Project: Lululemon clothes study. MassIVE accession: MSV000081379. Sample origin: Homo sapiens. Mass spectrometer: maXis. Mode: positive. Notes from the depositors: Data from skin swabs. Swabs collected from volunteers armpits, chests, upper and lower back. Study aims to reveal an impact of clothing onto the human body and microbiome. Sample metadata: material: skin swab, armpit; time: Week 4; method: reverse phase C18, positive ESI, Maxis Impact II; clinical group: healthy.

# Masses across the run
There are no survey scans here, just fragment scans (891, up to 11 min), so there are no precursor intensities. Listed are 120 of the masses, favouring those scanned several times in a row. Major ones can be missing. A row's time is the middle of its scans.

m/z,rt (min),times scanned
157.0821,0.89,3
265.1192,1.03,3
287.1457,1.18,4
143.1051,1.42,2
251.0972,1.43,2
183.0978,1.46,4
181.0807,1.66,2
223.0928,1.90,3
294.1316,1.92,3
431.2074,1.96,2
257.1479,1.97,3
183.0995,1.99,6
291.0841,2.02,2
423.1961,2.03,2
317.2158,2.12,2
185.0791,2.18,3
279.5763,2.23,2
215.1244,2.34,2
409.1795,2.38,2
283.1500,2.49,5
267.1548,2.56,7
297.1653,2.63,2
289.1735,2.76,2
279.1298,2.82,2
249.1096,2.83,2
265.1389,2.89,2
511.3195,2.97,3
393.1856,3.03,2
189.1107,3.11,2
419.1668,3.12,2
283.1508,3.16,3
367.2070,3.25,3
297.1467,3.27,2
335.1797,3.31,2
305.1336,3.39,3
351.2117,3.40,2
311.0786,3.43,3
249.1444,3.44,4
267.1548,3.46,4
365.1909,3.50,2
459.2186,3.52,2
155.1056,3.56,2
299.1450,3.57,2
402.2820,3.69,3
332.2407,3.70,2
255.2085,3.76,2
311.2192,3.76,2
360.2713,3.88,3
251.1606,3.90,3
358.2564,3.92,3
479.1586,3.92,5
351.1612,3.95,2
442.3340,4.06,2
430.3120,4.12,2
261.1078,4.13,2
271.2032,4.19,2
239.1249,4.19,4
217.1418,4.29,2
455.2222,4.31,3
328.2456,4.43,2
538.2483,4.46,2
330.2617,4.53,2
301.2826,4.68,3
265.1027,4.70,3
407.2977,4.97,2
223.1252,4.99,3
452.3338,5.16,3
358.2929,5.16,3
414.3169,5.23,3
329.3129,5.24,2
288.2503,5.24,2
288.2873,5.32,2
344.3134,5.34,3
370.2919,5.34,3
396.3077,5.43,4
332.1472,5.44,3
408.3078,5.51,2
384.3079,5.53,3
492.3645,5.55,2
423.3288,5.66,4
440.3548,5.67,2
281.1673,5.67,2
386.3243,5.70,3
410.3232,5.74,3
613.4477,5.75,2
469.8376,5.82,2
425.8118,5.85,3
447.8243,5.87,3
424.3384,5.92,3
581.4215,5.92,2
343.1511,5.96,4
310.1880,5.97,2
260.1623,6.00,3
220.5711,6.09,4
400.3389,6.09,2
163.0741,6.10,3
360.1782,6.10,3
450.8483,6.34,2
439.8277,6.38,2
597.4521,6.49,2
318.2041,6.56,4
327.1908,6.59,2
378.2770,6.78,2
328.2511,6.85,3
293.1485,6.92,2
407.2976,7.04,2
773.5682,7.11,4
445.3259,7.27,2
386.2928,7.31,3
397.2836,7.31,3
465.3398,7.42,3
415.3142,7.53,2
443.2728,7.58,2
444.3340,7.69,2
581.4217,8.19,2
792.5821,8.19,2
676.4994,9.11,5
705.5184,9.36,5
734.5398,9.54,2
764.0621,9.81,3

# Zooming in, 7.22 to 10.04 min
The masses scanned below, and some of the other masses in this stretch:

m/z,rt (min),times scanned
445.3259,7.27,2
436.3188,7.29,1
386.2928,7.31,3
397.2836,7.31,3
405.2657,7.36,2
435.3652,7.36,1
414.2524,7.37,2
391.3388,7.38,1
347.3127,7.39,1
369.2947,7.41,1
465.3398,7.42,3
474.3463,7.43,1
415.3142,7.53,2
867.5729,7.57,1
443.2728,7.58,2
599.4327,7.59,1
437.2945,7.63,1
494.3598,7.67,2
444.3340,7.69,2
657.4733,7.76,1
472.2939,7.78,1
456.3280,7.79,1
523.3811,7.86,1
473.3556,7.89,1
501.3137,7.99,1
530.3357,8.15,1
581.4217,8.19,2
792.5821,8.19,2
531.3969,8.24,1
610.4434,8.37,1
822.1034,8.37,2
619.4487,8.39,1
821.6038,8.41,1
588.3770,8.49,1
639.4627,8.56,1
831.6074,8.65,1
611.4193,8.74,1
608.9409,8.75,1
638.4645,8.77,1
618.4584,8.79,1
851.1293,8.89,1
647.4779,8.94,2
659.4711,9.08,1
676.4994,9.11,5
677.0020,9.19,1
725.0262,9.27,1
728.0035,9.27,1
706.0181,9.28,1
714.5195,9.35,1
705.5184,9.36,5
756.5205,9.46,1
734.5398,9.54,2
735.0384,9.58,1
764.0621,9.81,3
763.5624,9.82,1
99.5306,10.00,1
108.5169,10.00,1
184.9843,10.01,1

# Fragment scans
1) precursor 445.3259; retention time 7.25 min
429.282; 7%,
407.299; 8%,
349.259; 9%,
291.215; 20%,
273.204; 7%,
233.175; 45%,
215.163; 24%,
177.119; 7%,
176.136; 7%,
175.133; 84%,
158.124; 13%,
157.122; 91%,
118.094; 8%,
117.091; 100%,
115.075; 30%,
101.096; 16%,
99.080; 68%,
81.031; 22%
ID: Formula candidates: C23H45N2O6+, score 0.23.

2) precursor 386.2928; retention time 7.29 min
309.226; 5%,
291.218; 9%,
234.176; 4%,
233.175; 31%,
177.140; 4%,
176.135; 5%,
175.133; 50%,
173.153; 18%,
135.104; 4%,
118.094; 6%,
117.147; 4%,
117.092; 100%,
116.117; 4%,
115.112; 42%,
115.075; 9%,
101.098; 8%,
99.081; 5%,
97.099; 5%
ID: Formula candidates: C21H40NO5+, score 0.62. If right, neutral C21H39NO5, [M+H]+. Under C21H40NO5+: peaks explained: 291.218 C15H31O5+, 233.175 C12H25O4+, 175.133 C9H19O3+, 173.153 C10H21O2+, 117.092 C6H13O2+, 115.112 C7H15O+, 115.075 C6H11O2+, 99.081 C6H11O+, 97.099 C7H13+.

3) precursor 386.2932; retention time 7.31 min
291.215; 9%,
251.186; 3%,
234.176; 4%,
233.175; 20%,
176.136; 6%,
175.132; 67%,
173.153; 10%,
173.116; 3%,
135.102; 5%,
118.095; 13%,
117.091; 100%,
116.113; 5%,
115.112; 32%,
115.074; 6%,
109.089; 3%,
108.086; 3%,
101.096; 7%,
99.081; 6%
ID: Formula candidates: C21H40NO5+, score 0.21.

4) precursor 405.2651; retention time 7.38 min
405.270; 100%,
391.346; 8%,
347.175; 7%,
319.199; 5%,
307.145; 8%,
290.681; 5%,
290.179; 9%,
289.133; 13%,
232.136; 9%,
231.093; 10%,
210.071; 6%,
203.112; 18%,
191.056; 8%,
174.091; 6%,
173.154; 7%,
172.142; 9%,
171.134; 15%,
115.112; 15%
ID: Fragments with one fitting formula: 172.142 C8H18N3O+.

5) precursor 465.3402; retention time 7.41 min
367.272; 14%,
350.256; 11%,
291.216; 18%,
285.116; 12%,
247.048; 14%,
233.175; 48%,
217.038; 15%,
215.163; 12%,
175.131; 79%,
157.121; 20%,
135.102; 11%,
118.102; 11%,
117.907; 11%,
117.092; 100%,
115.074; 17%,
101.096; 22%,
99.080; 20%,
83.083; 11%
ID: The ion is C24H49O8+. A better scan would help confirm this.
Possible structures (probability):
  PPG (8), CC(O)COC(C)COC(C)COC(C)COC(C)COC(C)COC(C)COC(C)CO as [M+H-H2O]+ 0.13
  1,5,9,13,17,21,25,29-octaoxacyclodotriacontane, C1COCCCOCCCOCCCOCCCOCCCOCCCOCCCOC1 as [M+H]+ 0.03
  other 0.84
Peaks:
  99.080 C6H11O+
  101.096 C6H13O+
  115.074 C6H11O2+
  117.092 C6H13O2+
  135.102 C6H15O3+
  157.121 C9H17O2+
  215.163 C12H23O3+
  233.175 C12H25O4+
  291.216 C15H31O5+
  367.272 C18H39O7+

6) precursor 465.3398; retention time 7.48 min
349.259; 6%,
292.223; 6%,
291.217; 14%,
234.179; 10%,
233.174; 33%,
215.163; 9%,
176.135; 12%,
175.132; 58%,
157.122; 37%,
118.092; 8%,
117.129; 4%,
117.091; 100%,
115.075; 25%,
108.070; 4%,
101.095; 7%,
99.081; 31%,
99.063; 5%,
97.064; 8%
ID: C24H49O8+; most likely C24H48O8 as [M+H]+. No structure assigned.
Possible structures (probability):
  PPG (8), CC(O)COC(C)COC(C)COC(C)COC(C)COC(C)COC(C)COC(C)CO as [M+H-H2O]+ 0.16
  1,5,9,13,17,21,25,29-octaoxacyclodotriacontane, C1COCCCOCCCOCCCOCCCOCCCOCCCOCCCOC1 as [M+H]+ 0.04
  other 0.80
Peaks:
  97.064 C6H9O+
  99.081 C6H11O+
  101.095 C6H13O+
  115.075 C6H11O2+
  117.091 C6H13O2+
  117.129 C7H17O+
  157.122 C9H17O2+
  175.132 C9H19O3+
  215.163 C12H23O3+
  233.174 C12H25O4+
  291.217 C15H31O5+
  349.259 C18H37O6+

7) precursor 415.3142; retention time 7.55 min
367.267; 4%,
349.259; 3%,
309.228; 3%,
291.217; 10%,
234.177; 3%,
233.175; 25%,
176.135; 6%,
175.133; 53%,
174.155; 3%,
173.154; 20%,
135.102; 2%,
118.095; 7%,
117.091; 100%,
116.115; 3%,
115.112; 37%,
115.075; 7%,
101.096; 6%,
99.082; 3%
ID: Formula candidates: C22H43N2O5+, score 0.09.

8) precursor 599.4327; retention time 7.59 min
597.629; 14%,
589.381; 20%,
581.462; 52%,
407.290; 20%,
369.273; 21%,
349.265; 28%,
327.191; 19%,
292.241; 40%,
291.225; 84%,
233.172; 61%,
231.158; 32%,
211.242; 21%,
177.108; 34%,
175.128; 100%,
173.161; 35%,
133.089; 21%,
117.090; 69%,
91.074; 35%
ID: Best ion formula, uncertain: C30H63O11+. A better scan would help confirm this. Much of the strong signal is not assigned to this ion.

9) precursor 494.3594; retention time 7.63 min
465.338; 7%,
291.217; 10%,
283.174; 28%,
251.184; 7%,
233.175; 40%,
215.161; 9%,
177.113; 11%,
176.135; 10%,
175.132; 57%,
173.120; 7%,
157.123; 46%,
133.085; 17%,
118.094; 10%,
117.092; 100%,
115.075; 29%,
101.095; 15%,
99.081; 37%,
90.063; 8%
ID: No confident match or formula.

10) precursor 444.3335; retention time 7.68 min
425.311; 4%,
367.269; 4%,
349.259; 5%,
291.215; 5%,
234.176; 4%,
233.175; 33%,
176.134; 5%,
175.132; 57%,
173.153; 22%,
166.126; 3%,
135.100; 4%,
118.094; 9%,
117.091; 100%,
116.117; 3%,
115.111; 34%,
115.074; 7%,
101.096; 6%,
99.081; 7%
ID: Formula candidates: C24H46NO6+, score 0.79. If right, neutral C24H45NO6, [M+H]+. Under C24H46NO6+: fragments: 349.259 C18H37O6+, 291.215 C15H31O5+, 233.175 C12H25O4+, 175.132 C9H19O3+, 173.153 C10H21O2+, 117.091 C6H13O2+, 115.111 C7H15O+, 115.074 C6H11O2+, 101.096 C6H13O+, 99.081 C6H11O+.

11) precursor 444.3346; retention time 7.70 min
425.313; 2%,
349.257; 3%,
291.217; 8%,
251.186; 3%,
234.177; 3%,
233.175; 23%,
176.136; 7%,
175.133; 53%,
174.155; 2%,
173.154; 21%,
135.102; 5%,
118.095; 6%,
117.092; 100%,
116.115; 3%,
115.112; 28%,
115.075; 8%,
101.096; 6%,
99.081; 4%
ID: Formula candidates: C24H46NO6+, score 0.19.

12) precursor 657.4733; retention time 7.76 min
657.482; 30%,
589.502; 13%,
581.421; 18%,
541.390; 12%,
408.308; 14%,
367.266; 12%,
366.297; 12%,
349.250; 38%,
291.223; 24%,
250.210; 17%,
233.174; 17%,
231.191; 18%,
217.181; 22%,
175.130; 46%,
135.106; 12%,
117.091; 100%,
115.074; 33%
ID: [M+H]+ of C33H68O12, probably PPG (11), CC(O)COC(C)COC(C)COC(C)COC(C)COC(C)COC(C)COC(C)COC(C)COC(C)COC(C)CO. Likely class: Organooxygen compounds.
Possible structures for C33H68O12 [M+H]+ (probability):
  PPG (11), CC(O)COC(C)COC(C)COC(C)COC(C)COC(C)COC(C)COC(C)COC(C)COC(C)COC(C)CO 0.76
  other 0.24
Peaks:
  115.074 C6H11O2+
  117.091 C6H13O2+
  217.181 C12H25O3+
  233.174 C12H25O4+
  349.250 C25H33O+
  367.266 C18H39O7+
  541.390 C27H57O10+
  581.421 C30H61O10+
  657.482 C33H69O12+ (precursor)

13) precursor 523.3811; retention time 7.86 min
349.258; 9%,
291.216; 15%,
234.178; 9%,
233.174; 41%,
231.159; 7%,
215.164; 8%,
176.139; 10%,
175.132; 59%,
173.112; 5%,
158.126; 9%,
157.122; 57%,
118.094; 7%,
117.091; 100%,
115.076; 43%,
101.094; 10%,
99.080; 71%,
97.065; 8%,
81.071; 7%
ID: C27H55O9+; most likely C27H54O9 as [M+H]+. No structure assigned. Likely class: Organooxygen compounds.
Peaks:
  81.071 C6H9+
  97.065 C6H9O+
  99.080 C6H11O+
  101.094 C6H13O+
  115.076 C6H11O2+
  117.091 C6H13O2+
  157.122 C9H17O2+
  175.132 C9H19O3+
  215.164 C12H23O3+
  231.159 C12H23O4+
  233.174 C12H25O4+
  291.216 C15H31O5+
  349.258 C18H37O6+

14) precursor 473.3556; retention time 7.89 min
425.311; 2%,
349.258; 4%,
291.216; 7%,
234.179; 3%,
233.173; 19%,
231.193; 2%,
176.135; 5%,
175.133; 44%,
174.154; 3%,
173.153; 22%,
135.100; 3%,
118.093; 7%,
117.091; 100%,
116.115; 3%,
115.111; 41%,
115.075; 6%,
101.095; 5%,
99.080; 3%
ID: Formula candidates: C25H49N2O6+, score 0.10.

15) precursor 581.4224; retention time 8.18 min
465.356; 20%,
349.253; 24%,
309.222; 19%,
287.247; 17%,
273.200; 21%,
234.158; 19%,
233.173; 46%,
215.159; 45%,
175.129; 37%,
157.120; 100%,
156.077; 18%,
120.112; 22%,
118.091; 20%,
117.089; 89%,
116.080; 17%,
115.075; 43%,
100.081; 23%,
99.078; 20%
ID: Best ion formula, uncertain: C30H61O10+. A better scan would help confirm this. Much of the strong signal is not assigned to this ion.

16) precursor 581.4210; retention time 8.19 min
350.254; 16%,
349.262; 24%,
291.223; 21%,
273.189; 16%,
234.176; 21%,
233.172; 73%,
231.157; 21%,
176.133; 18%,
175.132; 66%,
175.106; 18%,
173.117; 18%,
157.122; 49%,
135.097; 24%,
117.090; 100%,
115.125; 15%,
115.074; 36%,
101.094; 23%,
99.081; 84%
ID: C30H61O10+; most likely C30H60O10 as [M+H]+. No structure assigned.
Possible structures (probability):
  PPG (10), CC(O)COC(C)COC(C)COC(C)COC(C)COC(C)COC(C)COC(C)COC(C)COC(C)CO as [M+H-H2O]+ 0.08
  1,5,9,13,17,21,25,29,33,37-decaoxacyclotetracontane, C1COCCCOCCCOCCCOCCCOCCCOCCCOCCCOCCCOCCCOC1 as [M+H]+ 0.03
  other 0.89
Peaks:
  99.081 C6H11O+
  101.094 C6H13O+
  115.074 C6H11O2+
  117.090 C6H13O2+
  157.122 C9H17O2+
  173.117 C9H17O3+
  175.132 C9H19O3+
  231.157 C12H23O4+
  233.172 C12H25O4+
  349.262 C18H37O6+

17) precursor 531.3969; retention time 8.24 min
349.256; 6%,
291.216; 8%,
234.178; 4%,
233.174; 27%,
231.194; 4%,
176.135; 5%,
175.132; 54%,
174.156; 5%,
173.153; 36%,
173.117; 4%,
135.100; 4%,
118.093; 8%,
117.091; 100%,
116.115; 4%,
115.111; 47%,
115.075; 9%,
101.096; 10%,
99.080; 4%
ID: Formula candidates: C28H55N2O7+, score 0.09.

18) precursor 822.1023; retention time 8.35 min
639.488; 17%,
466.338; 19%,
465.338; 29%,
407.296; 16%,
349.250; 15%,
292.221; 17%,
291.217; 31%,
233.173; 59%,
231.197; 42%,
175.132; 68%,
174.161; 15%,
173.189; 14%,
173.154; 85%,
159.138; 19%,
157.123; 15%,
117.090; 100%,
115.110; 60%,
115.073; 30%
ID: Fragments with one fitting formula: 174.161 C8H20N3O+, 173.189 C11H25O+.

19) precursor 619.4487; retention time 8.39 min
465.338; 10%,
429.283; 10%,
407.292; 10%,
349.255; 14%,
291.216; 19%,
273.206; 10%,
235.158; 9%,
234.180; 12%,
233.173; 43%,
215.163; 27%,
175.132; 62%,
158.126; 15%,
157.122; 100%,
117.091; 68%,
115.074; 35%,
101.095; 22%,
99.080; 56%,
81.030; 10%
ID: Not annotated.

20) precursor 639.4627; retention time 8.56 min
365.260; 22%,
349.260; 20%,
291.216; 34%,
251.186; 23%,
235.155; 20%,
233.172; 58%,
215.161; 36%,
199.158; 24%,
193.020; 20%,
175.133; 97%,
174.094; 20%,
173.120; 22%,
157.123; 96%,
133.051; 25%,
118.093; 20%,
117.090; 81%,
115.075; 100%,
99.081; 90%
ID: Best ion formula, uncertain: C33H67O11+. A better scan would help confirm this.
Peaks:
  99.081 C6H11O+
  115.075 C6H11O2+
  117.090 C6H13O2+
  133.051 C5H9O4+
  157.123 C9H17O2+
  175.133 C9H19O3+
  235.155 C11H23O5+
  251.186 C12H27O5+
  291.216 C15H31O5+
  349.260 C18H37O6+

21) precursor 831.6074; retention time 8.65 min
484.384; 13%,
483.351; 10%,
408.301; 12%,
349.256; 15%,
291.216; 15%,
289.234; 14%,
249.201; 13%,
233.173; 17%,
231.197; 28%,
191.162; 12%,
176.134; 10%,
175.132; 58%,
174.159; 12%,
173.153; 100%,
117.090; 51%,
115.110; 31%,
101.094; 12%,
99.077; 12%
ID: Best ion formula, uncertain: C42H87O15+. A better scan would help confirm this.
Possible structures for C42H86O15 [M+H]+ (probability):
  CC(O)COC(C)COC(C)COC(C)COC(C)COC(C)COC(C)COC(C)COC(C)COC(C)COC(C)COC(C)COC(C)COC(C)CO 0.27
  other 0.73
Peaks:
  101.094 C6H13O+
  115.110 C7H15O+
  117.090 C6H13O2+
  173.153 C10H21O2+
  175.132 C9H19O3+
  191.162 C10H23O3+
  231.197 C13H27O3+
  233.173 C12H25O4+
  291.216 C15H31O5+
  483.351 C24H51O9+

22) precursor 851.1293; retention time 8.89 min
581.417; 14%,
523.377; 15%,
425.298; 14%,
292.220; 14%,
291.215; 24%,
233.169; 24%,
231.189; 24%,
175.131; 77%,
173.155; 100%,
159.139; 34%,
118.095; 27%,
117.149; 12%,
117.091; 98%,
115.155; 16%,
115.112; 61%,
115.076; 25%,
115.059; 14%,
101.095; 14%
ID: No annotation.

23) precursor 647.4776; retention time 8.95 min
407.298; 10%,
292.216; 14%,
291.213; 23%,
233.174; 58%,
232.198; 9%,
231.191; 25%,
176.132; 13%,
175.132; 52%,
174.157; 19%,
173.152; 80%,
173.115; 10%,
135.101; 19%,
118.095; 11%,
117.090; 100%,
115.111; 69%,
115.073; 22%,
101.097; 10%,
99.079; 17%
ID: Fragments with one fitting formula: 135.101 C6H15O3+.

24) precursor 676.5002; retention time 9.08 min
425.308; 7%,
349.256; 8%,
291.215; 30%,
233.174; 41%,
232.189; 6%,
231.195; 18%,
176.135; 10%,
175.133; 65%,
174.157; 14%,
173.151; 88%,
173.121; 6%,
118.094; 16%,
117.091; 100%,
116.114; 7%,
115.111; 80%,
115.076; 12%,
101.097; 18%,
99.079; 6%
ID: Not annotated.

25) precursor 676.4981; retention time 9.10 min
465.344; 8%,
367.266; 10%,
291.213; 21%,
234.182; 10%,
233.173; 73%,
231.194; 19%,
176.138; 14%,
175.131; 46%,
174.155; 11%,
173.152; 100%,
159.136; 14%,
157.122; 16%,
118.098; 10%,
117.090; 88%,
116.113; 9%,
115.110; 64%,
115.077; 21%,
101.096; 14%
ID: Formula candidates: C36H71NO8P+, score 0.37; C43H66NO5+, score 0.25. Fragments with one fitting formula: 118.098 C4H12N3O+.

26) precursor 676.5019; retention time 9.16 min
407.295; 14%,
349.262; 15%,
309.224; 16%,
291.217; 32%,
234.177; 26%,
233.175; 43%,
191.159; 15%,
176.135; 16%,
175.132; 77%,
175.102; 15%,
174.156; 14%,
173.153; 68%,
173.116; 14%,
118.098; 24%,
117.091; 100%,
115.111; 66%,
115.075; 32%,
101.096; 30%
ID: Fragments with one fitting formula: 118.098 C4H12N3O+.

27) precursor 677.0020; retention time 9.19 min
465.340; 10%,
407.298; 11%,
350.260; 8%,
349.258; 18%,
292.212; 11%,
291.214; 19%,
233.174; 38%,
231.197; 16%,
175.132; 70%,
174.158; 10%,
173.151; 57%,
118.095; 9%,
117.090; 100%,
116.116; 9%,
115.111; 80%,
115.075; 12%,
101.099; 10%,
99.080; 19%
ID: Fragments with one fitting formula: 174.158 C8H20N3O+.

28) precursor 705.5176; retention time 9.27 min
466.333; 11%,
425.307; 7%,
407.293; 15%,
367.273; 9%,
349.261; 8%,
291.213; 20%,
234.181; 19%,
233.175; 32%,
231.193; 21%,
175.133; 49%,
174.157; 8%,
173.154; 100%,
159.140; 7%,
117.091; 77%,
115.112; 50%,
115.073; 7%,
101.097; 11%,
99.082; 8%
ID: Formula candidates: C37H74N2O8P+, score 0.12. Fragments with one fitting formula: 99.082 C6H11O+.

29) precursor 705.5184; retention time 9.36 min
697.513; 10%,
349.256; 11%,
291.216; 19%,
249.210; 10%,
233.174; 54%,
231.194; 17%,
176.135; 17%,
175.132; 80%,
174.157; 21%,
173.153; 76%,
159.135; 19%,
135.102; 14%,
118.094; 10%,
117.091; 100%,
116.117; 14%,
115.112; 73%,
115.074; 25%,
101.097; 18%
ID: No annotation.

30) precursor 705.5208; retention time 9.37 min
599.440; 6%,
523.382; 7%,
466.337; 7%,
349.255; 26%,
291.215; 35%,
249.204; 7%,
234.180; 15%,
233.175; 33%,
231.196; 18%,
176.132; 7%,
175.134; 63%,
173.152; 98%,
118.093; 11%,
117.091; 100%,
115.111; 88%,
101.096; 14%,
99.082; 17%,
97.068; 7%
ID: Formula candidates: C42H74O6P+, score 0.17.

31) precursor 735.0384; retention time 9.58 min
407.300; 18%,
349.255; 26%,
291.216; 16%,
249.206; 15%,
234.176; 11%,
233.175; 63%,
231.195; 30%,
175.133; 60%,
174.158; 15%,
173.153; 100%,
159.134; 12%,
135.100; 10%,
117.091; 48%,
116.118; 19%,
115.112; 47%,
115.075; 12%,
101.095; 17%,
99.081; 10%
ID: Fragments with one fitting formula: 135.100 C6H15O3+.

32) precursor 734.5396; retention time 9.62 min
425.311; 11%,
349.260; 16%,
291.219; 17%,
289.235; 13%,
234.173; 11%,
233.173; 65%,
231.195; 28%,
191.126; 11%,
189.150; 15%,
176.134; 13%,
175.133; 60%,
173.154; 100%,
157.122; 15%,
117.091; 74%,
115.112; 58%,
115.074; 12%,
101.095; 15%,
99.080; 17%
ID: Formula candidates: C39H76NO11+, score 0.37.

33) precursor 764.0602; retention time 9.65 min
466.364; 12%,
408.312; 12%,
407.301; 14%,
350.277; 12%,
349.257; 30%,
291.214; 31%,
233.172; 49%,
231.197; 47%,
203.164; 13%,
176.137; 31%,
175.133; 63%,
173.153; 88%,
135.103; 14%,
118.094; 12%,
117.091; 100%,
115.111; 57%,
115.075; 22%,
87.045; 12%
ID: Fragments with one fitting formula: 87.045 C4H7O2+.

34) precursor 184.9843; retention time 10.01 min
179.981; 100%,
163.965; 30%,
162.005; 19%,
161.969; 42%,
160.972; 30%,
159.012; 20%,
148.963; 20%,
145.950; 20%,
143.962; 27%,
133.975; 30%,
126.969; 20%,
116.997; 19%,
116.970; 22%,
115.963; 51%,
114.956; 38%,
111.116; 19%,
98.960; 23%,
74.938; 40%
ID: Reads as inorganic or metal-containing ion. A better scan would help confirm this.

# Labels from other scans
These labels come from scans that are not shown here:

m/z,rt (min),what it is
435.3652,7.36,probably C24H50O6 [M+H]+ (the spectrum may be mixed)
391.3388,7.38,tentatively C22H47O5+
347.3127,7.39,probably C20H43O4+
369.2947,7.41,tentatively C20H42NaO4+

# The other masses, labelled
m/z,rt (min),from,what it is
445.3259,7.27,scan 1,unlabelled
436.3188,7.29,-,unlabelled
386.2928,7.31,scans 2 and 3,unlabelled
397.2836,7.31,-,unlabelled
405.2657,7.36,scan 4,unlabelled
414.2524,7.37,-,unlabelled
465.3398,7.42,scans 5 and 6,probably C24H48O8 [M+H]+
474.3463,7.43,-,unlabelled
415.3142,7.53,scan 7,unlabelled
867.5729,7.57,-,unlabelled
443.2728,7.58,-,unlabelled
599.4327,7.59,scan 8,tentatively C30H63O11+ (the spectrum may be mixed)
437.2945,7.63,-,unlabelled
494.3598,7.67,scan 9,unlabelled
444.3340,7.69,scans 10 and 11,unlabelled
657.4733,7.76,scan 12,"likely PPG (11), C33H68O12 [M+H]+, usually a lab contaminant"
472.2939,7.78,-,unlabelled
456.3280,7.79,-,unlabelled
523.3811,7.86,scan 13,probably C27H54O9 [M+H]+
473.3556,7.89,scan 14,unlabelled
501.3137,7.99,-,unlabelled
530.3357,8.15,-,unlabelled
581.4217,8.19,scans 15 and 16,probably C30H60O10 [M+H]+
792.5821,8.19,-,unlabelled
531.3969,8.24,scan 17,unlabelled
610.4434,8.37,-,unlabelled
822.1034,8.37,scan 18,unlabelled
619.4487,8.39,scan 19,unlabelled
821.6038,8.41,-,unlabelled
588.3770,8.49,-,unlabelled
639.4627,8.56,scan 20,tentatively C33H67O11+
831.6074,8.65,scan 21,tentatively C42H87O15+
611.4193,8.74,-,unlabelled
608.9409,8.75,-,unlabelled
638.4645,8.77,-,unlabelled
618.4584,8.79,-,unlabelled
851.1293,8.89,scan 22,unlabelled
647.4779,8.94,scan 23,unlabelled
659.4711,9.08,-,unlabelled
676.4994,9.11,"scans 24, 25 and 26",unlabelled
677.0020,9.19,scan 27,unlabelled
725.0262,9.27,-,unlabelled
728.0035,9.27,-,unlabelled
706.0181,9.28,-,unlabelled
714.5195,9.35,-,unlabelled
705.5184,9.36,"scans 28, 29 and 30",unlabelled
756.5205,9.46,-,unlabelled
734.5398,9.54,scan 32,unlabelled
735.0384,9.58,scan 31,unlabelled
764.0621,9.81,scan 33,unlabelled
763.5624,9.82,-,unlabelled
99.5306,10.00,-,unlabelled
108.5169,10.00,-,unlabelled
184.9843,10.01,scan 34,probably an inorganic or metal-containing ion